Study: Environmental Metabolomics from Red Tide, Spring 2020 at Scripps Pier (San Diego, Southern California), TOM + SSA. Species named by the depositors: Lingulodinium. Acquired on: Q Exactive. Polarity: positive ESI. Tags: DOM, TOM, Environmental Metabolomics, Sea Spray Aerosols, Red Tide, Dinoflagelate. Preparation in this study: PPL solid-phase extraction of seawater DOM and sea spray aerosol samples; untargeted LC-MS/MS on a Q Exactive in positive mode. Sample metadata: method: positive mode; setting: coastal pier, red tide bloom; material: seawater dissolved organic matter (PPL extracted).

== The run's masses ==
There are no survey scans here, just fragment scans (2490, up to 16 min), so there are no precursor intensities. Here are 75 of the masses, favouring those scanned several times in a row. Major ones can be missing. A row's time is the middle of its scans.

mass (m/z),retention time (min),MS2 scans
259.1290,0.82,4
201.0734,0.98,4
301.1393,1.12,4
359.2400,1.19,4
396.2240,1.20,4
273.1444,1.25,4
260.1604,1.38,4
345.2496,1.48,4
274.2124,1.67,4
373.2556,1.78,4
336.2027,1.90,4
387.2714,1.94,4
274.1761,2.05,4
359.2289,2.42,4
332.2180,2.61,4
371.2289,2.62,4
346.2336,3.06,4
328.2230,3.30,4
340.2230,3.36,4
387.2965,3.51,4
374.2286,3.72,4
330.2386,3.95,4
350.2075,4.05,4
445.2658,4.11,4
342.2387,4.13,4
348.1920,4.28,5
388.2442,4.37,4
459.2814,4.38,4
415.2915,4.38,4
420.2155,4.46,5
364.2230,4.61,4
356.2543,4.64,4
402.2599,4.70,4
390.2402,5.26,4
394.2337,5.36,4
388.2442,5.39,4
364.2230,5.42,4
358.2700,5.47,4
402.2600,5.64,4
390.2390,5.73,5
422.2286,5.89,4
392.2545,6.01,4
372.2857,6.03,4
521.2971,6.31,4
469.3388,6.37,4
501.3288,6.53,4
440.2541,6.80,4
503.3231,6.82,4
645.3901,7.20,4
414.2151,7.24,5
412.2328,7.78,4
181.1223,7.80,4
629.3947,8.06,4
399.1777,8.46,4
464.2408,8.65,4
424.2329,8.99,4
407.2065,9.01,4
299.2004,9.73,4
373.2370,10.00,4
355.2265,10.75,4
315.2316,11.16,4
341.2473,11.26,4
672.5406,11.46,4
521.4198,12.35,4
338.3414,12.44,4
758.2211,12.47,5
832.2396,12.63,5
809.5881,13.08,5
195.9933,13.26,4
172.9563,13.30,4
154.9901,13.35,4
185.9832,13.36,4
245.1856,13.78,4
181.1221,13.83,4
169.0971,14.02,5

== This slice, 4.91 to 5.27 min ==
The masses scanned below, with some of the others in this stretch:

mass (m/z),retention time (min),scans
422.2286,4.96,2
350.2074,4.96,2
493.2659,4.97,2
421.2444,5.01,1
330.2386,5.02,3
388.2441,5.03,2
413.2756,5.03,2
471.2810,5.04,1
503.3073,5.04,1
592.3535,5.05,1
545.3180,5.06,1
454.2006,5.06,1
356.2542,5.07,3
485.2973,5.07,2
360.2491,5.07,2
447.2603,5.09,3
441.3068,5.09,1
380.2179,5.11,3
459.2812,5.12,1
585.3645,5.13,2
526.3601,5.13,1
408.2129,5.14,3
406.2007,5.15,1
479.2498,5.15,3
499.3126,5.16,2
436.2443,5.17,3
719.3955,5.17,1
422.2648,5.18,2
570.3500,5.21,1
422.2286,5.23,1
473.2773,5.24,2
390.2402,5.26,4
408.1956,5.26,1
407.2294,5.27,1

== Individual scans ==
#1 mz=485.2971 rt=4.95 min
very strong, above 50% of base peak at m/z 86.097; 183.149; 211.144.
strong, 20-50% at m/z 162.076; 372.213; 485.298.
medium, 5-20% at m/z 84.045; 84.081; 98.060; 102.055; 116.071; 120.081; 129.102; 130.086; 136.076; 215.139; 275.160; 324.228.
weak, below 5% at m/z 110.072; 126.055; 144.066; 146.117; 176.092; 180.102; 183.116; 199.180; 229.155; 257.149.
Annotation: Ion C23H41N4O7+, likely [M+H]+ of C23H40N4O7; structure open. This scan alone may not settle the call.

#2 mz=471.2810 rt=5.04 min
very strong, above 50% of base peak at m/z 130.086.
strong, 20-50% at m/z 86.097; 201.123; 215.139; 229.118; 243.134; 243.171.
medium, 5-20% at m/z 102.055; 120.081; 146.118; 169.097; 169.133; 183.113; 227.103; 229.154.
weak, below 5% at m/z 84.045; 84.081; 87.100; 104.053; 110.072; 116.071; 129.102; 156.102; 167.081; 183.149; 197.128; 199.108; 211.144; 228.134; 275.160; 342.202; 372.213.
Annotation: Ion C22H39N4O7+, likely [M+H]+ of C22H38N4O7; structure open.

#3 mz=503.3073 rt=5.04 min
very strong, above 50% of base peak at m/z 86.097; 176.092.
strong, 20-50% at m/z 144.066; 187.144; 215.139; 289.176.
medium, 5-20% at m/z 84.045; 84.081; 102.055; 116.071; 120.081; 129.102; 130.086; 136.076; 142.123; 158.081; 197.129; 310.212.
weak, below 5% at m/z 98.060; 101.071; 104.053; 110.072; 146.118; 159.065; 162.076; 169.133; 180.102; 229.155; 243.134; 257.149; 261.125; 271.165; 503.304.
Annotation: Best ion formula, uncertain: C23H43N4O8+. This ion alone may not settle the call.

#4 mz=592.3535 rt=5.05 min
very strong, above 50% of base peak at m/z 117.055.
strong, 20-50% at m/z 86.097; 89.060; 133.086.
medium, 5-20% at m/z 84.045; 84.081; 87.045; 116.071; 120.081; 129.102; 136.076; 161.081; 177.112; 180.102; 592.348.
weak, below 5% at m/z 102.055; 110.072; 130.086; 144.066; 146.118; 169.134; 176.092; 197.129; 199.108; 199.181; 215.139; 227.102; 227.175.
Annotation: Best ion formula, uncertain: C25H54NO14+.
Structure candidates for C25H50O14 [M+NH4]+, most likely first:
  O=C(O)CCOCCOCCOCCOCCOCCOCCOCCOCCOCCOCCOCCO 10%
  COC(=O)COCCOCCOCCOCCOCCOCCOCCOCCOCCOCCOCCO 3%
  not listed 87%

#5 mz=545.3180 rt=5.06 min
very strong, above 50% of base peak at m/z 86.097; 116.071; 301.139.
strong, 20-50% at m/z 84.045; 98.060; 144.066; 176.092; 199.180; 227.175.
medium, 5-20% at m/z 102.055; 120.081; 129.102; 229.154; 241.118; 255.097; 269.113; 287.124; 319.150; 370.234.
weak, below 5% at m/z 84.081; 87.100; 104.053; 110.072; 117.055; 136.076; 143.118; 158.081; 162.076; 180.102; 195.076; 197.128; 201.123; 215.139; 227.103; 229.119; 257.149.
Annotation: By mass alone: 144.066 C6H10NO3+, 116.071 C5H10NO2+, 98.060 C5H8NO+, 86.097 C5H12N+, 84.045 C4H6NO+. Commonly read as 86.097 (leucine or isoleucine immonium), 84.045 (glutamate or glutamine fragment), though other structures fit. Ranked ion formulas (unconfirmed): C25H45N4O9+ 0.25. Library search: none.

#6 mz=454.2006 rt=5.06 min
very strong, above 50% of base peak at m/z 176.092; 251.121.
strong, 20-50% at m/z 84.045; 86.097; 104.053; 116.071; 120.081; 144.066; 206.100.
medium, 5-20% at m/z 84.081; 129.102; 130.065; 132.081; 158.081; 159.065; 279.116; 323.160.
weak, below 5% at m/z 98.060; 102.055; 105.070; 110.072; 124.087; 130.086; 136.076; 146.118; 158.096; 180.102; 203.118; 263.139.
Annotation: Losses from the precursor: C8H13NO5 to 251.121. Ion C21H32N3O6S+, likely [M+H]+ of C21H31N3O6S; structure open.

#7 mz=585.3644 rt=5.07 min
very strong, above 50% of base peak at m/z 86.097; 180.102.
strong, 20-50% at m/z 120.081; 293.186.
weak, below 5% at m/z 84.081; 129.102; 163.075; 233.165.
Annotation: Ion formula C32H49N4O6+; adduct and structure open.

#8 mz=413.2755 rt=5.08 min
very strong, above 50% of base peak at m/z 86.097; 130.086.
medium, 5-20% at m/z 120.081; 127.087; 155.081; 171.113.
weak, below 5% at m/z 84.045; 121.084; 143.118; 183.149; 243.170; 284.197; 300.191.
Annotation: Ion formula C20H37N4O5+; adduct and structure open. May be an in-source fragment.

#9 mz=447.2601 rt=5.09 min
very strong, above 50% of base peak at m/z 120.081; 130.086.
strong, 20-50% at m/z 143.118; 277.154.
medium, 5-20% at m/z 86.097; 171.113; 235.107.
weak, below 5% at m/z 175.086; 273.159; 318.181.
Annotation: Best ion formula, uncertain: C23H35N4O5+. This ion alone may not settle the call.

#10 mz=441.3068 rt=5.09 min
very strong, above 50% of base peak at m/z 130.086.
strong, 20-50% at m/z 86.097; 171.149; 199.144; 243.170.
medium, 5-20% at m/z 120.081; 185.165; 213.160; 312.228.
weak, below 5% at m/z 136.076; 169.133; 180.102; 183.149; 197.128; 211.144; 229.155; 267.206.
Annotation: Assigned ions: 199.144 C10H19N2O2+, 130.086 C6H12NO2+, 86.097 C5H12N+. Ion C22H41N4O5+, likely [M+H]+ of C22H40N4O5; structure open.

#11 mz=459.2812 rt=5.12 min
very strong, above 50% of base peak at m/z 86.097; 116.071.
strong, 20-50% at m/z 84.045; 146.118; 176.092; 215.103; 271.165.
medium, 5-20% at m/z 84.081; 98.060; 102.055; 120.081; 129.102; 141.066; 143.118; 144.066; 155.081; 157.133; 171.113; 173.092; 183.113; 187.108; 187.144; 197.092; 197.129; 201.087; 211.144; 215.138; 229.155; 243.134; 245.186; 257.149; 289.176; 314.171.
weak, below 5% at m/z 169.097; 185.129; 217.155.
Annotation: Peaks explained: 146.118 C7H16NO2+, 116.071 C5H10NO2+, 86.097 C5H12N+. Best ion formula, uncertain: C21H39N4O7+.

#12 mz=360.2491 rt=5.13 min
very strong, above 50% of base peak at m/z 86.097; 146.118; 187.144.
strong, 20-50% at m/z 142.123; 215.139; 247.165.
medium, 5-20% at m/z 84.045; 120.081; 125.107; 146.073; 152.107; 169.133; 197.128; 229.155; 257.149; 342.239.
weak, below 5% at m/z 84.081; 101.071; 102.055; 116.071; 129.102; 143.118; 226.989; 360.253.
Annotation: Peaks explained: 247.165 C11H23N2O4+, 215.139 C10H19N2O3+, 187.144 C9H19N2O2+, 146.118 C7H16NO2+, 142.123 C8H16NO+, 86.097 C5H12N+. Ion C17H34N3O5+, likely [M+H]+ of C17H33N3O5; structure open.

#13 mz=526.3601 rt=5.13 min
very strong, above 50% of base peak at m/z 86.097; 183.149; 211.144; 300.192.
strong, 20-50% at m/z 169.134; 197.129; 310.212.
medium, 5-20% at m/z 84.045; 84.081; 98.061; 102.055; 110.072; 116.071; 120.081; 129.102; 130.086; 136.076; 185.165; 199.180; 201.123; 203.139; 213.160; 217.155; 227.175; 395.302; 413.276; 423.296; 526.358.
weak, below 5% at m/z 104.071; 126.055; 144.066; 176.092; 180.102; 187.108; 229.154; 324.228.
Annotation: Peaks explained: 300.192 C14H26N3O4+, 211.144 C11H19N2O2+, 183.149 C10H19N2O+, 86.097 C5H12N+. Best ion formula, uncertain: C26H48N5O6+.

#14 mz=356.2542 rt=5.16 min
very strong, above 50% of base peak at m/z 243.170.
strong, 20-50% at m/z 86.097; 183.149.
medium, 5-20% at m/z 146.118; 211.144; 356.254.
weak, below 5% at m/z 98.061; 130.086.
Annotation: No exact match. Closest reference: diprotin A, CCC(C)C(N)C(=O)N1CCCC1C(=O)NC(C(=O)O)C(C)CC ([M+H]+ 342.2387), shifted by +14.0157 (+CH2). 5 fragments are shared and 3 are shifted. That gives C18H33N3O4 ([M+H]+). Treat the relationship as a lead only.

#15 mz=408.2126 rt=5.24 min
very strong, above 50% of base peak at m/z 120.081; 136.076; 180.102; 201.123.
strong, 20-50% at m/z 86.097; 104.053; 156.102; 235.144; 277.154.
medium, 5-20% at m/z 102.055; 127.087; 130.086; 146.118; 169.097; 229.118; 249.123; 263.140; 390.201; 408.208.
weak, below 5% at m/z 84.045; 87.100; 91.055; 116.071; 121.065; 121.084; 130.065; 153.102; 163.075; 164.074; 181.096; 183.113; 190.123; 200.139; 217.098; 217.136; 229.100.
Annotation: Ion C20H30N3O6+, likely [M+H]+ of C20H29N3O6; structure open.

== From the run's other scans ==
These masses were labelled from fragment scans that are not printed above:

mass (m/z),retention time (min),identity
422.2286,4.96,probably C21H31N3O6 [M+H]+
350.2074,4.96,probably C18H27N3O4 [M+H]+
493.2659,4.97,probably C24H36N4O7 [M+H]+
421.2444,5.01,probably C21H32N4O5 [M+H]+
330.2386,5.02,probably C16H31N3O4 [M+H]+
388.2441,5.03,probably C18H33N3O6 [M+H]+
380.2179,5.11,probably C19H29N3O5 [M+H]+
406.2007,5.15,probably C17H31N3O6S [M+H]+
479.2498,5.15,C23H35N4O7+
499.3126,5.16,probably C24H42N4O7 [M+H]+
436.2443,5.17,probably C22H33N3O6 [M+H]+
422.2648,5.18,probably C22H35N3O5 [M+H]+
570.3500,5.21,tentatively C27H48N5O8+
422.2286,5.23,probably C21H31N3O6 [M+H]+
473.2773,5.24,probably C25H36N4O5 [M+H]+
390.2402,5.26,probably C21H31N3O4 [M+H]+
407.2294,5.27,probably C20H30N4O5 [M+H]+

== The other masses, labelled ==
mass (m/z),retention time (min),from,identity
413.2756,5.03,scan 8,C20H37N4O5+
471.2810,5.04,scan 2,probably C22H38N4O7 [M+H]+
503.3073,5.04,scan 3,tentatively C23H43N4O8+
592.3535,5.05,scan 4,tentatively C25H54NO14+
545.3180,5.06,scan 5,no label
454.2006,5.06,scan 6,probably C21H31N3O6S [M+H]+
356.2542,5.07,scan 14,probably C18H33N3O4 [M+H]+
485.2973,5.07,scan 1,probably C23H40N4O7 [M+H]+
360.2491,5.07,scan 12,probably C17H33N3O5 [M+H]+
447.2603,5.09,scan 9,tentatively C23H35N4O5+
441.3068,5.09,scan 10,probably C22H40N4O5 [M+H]+
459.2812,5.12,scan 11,tentatively C21H39N4O7+
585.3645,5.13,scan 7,C32H49N4O6+
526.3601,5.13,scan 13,tentatively C26H48N5O6+
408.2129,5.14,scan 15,probably C20H29N3O6 [M+H]+
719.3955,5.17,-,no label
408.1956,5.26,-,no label